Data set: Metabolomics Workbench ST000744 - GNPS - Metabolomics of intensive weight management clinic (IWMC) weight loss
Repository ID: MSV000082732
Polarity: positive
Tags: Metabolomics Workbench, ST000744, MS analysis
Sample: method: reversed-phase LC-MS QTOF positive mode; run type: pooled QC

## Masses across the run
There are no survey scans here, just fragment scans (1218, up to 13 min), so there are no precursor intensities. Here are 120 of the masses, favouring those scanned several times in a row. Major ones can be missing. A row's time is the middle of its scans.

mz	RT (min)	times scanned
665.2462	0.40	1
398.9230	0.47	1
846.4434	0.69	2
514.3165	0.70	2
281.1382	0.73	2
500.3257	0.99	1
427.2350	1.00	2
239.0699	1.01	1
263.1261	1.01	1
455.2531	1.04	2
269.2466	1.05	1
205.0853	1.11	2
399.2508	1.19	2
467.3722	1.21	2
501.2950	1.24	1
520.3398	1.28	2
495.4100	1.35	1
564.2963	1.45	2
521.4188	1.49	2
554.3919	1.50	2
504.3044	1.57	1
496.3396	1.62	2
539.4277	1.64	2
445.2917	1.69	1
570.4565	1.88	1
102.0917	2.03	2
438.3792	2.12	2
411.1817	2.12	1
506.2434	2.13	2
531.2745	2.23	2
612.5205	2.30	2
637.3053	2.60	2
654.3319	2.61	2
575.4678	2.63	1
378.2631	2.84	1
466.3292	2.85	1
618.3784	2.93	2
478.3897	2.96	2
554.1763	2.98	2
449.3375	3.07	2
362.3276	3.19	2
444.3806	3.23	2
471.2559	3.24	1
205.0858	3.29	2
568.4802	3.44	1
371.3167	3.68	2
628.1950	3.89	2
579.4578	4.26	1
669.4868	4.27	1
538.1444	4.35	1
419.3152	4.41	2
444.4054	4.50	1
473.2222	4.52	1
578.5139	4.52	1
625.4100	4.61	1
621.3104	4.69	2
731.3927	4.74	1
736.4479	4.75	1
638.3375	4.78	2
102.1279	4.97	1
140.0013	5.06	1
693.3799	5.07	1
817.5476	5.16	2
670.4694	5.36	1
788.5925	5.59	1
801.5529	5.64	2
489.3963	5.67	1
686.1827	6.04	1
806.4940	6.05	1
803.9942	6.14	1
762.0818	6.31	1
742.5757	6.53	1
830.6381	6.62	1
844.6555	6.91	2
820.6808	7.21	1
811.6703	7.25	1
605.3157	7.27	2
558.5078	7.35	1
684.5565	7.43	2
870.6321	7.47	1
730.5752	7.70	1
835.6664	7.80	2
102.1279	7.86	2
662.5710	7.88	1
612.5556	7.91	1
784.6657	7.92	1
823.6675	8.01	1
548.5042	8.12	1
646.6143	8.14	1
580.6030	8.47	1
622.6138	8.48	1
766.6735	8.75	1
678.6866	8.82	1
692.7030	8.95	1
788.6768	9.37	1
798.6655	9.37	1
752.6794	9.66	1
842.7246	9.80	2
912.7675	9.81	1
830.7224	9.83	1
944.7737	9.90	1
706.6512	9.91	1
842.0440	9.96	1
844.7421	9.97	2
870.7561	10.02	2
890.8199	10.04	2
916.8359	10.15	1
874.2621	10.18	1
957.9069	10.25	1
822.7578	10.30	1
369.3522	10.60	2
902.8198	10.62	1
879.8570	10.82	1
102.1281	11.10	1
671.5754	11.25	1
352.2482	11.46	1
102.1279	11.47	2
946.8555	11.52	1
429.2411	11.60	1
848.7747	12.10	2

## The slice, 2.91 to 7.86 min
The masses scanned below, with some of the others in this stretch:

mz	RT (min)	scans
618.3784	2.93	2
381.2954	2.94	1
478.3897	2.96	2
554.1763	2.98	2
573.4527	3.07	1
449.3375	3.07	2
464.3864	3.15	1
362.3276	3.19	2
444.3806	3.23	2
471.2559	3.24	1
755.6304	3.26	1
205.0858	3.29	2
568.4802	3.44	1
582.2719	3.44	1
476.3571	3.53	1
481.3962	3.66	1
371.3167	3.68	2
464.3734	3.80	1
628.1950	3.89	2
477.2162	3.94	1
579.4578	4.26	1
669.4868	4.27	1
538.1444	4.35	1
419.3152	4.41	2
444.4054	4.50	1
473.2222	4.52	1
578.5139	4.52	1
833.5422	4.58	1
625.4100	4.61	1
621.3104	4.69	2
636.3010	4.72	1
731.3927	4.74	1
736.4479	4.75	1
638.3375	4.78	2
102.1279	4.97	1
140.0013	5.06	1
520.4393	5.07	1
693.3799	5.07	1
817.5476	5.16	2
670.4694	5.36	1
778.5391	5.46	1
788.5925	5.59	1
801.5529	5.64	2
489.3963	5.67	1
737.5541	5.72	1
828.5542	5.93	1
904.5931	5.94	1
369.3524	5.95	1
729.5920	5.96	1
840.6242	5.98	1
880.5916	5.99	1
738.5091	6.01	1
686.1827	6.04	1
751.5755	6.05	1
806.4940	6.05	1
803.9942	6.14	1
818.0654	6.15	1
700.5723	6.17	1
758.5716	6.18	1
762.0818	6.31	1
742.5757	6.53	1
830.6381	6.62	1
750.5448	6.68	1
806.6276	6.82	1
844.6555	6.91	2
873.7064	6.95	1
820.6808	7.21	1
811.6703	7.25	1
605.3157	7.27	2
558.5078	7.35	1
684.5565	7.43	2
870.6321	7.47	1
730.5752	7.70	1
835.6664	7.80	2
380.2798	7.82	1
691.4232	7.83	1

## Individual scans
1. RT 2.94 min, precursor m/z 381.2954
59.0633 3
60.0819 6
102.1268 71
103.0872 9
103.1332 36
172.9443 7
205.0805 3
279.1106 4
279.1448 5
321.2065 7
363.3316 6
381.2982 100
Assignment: By mass alone: 103.0872 C4H11N2O+, 102.1268 C6H16N+, 60.0819 C3H10N+.

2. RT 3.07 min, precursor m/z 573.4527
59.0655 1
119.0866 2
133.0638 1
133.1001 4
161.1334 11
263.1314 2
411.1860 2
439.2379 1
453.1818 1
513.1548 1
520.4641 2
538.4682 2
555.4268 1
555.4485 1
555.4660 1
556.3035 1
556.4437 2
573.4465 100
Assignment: By mass alone: 161.1334 C12H17+, 119.0866 C9H11+.

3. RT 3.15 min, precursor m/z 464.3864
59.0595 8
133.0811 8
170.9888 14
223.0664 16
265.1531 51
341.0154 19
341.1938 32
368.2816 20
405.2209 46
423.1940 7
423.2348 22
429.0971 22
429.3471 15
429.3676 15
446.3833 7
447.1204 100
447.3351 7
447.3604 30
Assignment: Losses from the precursor: NH3 to 447.3604, H2O + NH3 to 429.3471. By mass alone: 59.0595 C2H7N2+.

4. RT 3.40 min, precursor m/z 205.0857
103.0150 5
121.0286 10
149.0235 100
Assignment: Best ion formula, uncertain: C12H13O3+. This spectrum alone may not be enough to confirm it.
Candidates for C12H14O4 [M+H-H2O]+, with the chance of each: Monobutyl phthalate, CCCCOC(=O)c1ccccc1C(=O)O 0.44 | none of these 0.56
Annotated peaks: m/z 121.0286 C7H5O2+ (C5H8O lost) | m/z 149.0235 C8H5O3+ (C4H8 lost)

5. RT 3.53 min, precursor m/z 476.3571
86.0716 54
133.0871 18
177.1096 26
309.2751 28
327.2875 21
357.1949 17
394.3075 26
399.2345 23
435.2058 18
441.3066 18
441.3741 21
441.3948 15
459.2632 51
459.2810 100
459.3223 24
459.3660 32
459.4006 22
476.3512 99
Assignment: Not annotated.

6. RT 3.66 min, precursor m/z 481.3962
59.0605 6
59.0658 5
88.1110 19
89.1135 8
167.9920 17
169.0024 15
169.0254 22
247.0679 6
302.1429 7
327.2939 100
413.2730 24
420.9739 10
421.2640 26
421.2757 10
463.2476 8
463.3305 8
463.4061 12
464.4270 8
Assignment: By mass alone: 88.1110 C5H14N+, 59.0605 C2H7N2+.

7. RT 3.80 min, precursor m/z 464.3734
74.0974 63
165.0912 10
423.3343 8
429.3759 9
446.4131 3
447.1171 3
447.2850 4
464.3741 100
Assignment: By mass alone: 74.0974 C4H12N+. Tentative formulas, best first: C28H50NO4+, score 0.49.

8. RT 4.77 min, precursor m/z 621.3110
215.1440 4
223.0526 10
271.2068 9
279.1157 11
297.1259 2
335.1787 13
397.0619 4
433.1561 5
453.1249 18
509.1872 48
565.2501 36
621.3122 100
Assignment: C33H51O7P2+; most likely C33H50O7P2 as [M+H]+. No structure assigned. Class: Benzene and substituted derivatives.
Annotated peaks: m/z 215.1440 C15H19O+ | m/z 223.0526 C11H12O3P+ | m/z 271.2068 C19H27O+ | m/z 397.0619 C17H19O7P2+ | m/z 433.1561 C19H31O7P2+ | m/z 453.1249 C21H27O7P2+ | m/z 509.1872 C25H35O7P2+ | m/z 565.2501 C29H43O7P2+ (C4H8 lost) | m/z 621.3122 C33H51O7P2+ precursor

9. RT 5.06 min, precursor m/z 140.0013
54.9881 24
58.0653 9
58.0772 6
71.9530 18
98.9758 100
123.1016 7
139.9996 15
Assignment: Likely inorganic or metal-containing ion.

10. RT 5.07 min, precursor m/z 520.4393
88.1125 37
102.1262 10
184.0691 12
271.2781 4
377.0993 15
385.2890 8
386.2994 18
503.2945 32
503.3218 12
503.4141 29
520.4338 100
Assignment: Losses from the precursor: NH3 to 503.4141. By mass alone: 88.1125 C5H14N+.

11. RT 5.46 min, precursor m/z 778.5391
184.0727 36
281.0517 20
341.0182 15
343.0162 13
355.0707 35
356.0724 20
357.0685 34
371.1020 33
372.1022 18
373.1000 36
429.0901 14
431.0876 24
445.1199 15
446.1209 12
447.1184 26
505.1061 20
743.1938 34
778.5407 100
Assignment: [M+H]+ of PC 36:6, C44H76NO8P (rule-based lipid annotation).
Annotated peaks: m/z 184.0727 C5H15NO4P+ | m/z 355.0707 C19H16O5P+ | m/z 371.1020 C20H20O5P+ | m/z 778.5407 C44H77NO8P+ precursor

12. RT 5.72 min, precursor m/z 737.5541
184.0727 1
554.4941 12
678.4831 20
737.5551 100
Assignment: C40H79N2NaO6P+; most likely C40H79N2O6P as [M+Na]+. No structure assigned.
Annotated peaks: m/z 678.4831 C37H70NNaO6P+ (C3H9N lost) | m/z 737.5551 C40H79N2NaO6P+ precursor

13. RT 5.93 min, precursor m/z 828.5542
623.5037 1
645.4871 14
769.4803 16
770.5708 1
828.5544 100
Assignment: C46H80NNaO8P+; most likely C46H80NO8P as [M+Na]+. No structure assigned. Class: Glycerophospholipids.
Annotated peaks: m/z 769.4803 C43H71NaO8P+ (C3H9N lost) | m/z 828.5544 C46H80NNaO8P+ precursor

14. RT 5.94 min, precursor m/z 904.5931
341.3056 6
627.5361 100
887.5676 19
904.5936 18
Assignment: C47H87NO13P+; most likely C47H83O13P as [M+NH4]+. No structure assigned. Class: Glycerophospholipids.
Annotated peaks: m/z 341.3056 C21H41O3+ | m/z 627.5361 C41H71O4+ | m/z 887.5676 C47H84O13P+ (NH3 lost) | m/z 904.5936 C47H87NO13P+ precursor

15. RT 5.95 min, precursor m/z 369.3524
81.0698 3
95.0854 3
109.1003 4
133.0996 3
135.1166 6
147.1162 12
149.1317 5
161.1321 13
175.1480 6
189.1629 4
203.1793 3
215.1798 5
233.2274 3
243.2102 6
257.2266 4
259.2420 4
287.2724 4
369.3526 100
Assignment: Ion formula C27H45+; adduct and structure open. Class: Steroids and steroid derivatives.
Annotated peaks: m/z 81.0698 C6H9+ | m/z 95.0854 C7H11+ | m/z 109.1003 C8H13+ | m/z 135.1166 C10H15+ | m/z 147.1162 C11H15+ | m/z 149.1317 C11H17+ | m/z 161.1321 C12H17+ | m/z 175.1480 C13H19+ | m/z 189.1629 C14H21+ | m/z 203.1793 C15H23+ | m/z 215.1798 C16H23+ | m/z 233.2274 C17H29+ | m/z 243.2102 C18H27+ | m/z 257.2266 C19H29+ | m/z 259.2420 C19H31+ | m/z 287.2724 C21H35+ (C6H10 lost) | m/z 369.3526 C27H45+ precursor

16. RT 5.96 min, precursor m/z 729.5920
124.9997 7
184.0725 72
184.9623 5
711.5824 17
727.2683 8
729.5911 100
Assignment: SM 36:2;O2, C41H81N2O6P, [M+H]+; sphingomyelin by its class-specific fragments.
Annotated peaks: m/z 124.9997 C2H6O4P+ | m/z 184.0725 C5H15NO4P+ | m/z 711.5824 C41H80N2O5P+ (H2O lost) | m/z 729.5911 C41H82N2O6P+ precursor

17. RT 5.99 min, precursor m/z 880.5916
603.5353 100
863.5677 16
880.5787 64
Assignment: C45H87NO13P+; most likely C45H83O13P as [M+NH4]+. No structure assigned.
Annotated peaks: m/z 603.5353 C39H71O4+ | m/z 863.5677 C45H84O13P+ (NH3 lost)

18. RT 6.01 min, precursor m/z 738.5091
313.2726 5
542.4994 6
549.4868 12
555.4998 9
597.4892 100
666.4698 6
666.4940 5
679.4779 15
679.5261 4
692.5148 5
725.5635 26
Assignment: phosphatidylethanolamine; PE 36:5; C41H72NO8P; [M+H]+. Sum composition; the individual chains are not resolved.
Annotated peaks: m/z 313.2726 C19H37O3+ | m/z 549.4868 C35H65O4+ | m/z 555.4998 C34H67O5+ | m/z 597.4892 C39H65O4+

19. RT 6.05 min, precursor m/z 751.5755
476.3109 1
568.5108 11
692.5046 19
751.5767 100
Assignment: Ion formula C41H81N2NaO6P+; adduct and structure open.

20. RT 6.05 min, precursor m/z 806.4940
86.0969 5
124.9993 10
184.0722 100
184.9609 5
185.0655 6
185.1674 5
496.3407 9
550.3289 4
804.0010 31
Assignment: Best ion formula, uncertain: C42H74NNaO10P+. This ion alone may not settle the call.
Annotated peaks: m/z 86.0969 C5H12N+ | m/z 184.9609 C4H3NaO5P+ | m/z 185.0655 C5H13O7+

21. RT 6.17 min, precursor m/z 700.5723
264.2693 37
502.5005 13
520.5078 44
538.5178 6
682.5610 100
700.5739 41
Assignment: [M+H]+ of HexCer 18:1;O2/16:0, C40H77NO8 (rule-based lipid annotation). Double-bond positions are not determined.
Annotated peaks: m/z 264.2693 C18H34N+ | m/z 502.5005 C34H64NO+ | m/z 520.5078 C34H66NO2+ | m/z 538.5178 C34H68NO3+ | m/z 682.5610 C40H76NO7+ (H2O lost) | m/z 700.5739 C40H78NO8+ precursor

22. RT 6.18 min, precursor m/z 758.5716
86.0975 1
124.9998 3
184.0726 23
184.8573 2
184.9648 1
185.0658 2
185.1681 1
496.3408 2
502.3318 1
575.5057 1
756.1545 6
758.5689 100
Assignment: PC 34:2, C42H80NO8P, [M+H]+; phosphatidylcholine by its class-specific fragments. Sum composition; the individual chains are not resolved.
Annotated peaks: m/z 86.0975 C5H12N+ | m/z 124.9998 C2H6O4P+ | m/z 184.0726 C5H15NO4P+ | m/z 496.3408 C24H51NO7P+ | m/z 502.3318 C26H49NO6P+ | m/z 575.5057 C37H67O4+ | m/z 758.5689 C42H81NO8P+ precursor

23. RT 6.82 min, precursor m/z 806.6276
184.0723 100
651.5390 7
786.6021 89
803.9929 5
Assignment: Likely the lipid PS O-38:0 (C44H88NO9P, [M+H]+).
Annotated peaks: m/z 184.0723 C5H15NO4P+

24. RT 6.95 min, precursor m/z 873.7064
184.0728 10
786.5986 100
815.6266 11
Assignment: C49H98N2O8P+; most likely C49H94NO8P as [M+NH4]+. No structure assigned. Class: Glycerophospholipids.
Annotated peaks: m/z 184.0728 C5H15NO4P+ | m/z 786.5986 C44H85NO8P+ (C5H13N lost) | m/z 815.6266 C45H88N2O8P+ (C4H10 lost)

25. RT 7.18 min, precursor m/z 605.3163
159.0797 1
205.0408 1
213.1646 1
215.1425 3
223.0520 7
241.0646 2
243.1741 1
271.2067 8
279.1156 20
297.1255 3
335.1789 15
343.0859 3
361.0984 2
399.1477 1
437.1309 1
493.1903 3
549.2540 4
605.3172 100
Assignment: Tentative: Bis (2,4-di-tert-butylphenyl) pentaerythritol diphosphite (C33H50O6P2, [M+H]+), CC(C)(C)c1ccc(OP2OCC3(CO2)COP(Oc2ccc(C(C)(C)C)cc2C(C)(C)C)OC3)c(C(C)(C)C)c1, or a close isomer.
Annotated peaks: m/z 159.0797 C11H11O+ | m/z 213.1646 C16H21+ | m/z 215.1425 C15H19O+ | m/z 223.0520 C11H12O3P+ | m/z 243.1741 C17H23O+ | m/z 271.2067 C19H27O+ | m/z 335.1789 C19H28O3P+ | m/z 605.3172 C33H51O6P2+ precursor

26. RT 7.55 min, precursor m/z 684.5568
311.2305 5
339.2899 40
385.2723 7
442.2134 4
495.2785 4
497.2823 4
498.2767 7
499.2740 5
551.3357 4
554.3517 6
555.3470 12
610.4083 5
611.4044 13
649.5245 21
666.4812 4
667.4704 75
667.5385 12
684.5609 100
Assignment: diacylglycerol; DG 18:1_22:6; C43H70O5; [M+NH4]+. Double-bond positions are not determined.
Annotated peaks: m/z 339.2899 C21H39O3+ | m/z 385.2723 C25H37O3+ | m/z 684.5609 C43H74NO5+ precursor

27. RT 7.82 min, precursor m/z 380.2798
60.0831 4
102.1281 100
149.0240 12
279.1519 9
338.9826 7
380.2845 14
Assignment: Tentative formulas, best first: C22H38NO4+, score 0.64. If C22H38NO4+: peaks explained: 149.0240 C8H5O3+, 102.1281 C6H16N+.

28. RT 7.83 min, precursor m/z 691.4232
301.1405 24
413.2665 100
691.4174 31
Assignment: Best ion formula, uncertain: C40H60NaO8+. This scan alone may not settle the call.
Annotated peaks: m/z 301.1405 C16H22NaO4+ | m/z 691.4174 C40H60NaO8+ precursor

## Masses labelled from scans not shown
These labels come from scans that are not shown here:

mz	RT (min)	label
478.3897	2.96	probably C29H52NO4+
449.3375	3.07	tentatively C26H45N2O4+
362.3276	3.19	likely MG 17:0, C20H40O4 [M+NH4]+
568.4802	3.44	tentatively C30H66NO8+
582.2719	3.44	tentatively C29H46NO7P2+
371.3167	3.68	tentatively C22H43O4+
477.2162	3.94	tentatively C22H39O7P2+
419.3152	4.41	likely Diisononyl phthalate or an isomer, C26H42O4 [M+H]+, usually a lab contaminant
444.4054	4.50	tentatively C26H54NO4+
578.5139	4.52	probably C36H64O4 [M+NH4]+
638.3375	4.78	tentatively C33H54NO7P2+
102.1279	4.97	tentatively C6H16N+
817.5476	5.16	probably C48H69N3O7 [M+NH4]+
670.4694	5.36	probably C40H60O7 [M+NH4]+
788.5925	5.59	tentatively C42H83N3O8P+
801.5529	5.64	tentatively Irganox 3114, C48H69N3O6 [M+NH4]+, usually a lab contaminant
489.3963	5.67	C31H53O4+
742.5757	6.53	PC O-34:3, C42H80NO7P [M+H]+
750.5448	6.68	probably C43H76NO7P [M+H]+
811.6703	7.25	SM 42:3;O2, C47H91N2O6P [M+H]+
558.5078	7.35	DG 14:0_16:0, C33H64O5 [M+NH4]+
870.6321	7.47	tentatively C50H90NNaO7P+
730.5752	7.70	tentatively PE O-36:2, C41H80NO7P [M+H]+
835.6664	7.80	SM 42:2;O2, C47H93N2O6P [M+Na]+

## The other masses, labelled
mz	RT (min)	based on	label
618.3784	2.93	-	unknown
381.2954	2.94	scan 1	unknown
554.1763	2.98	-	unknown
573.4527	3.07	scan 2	unknown
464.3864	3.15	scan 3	unknown
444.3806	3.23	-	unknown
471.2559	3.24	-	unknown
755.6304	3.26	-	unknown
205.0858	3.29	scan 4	tentatively C12H13O3+
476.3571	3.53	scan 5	unknown
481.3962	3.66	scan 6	unknown
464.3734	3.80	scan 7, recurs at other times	unknown (perhaps background, or a peak's tail)
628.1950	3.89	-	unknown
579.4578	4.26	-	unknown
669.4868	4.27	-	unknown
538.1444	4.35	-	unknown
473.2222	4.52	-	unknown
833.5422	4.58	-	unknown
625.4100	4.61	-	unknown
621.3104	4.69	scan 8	probably C33H50O7P2 [M+H]+
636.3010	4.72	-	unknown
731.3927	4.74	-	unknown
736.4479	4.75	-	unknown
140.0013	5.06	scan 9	probably an inorganic or metal-containing ion
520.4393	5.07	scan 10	unknown
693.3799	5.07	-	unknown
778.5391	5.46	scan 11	PC 36:6, C44H76NO8P [M+H]+
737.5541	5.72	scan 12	probably C40H79N2O6P [M+Na]+
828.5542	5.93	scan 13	probably C46H80NO8P [M+Na]+
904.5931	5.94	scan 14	probably C47H83O13P [M+NH4]+
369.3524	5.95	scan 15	C27H45+
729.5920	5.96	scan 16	SM 36:2;O2, C41H81N2O6P [M+H]+
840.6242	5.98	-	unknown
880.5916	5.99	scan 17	probably C45H83O13P [M+NH4]+
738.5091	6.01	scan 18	PE 36:5, C41H72NO8P [M+H]+
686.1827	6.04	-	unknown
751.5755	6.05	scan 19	probably C41H81N2NaO6P+
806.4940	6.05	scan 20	tentatively C42H74NNaO10P+
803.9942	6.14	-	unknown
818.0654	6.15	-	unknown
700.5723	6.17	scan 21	HexCer 18:1;O2/16:0, C40H77NO8 [M+H]+
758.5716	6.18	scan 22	PC 34:2, C42H80NO8P [M+H]+
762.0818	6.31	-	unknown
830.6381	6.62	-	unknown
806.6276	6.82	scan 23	likely PS O-38:0, C44H88NO9P [M+H]+
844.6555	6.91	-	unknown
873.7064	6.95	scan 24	probably C49H94NO8P [M+NH4]+
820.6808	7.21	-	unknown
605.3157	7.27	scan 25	tentatively Bis (2,4-di-tert-butylphenyl) pentaerythritol diphosphite or an isomer, C33H50O6P2 [M+H]+, usually a lab contaminant
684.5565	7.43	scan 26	DG 18:1_22:6, C43H70O5 [M+NH4]+
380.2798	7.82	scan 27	unknown
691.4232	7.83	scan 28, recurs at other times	tentatively C40H60NaO8+ (perhaps background, or a peak's tail)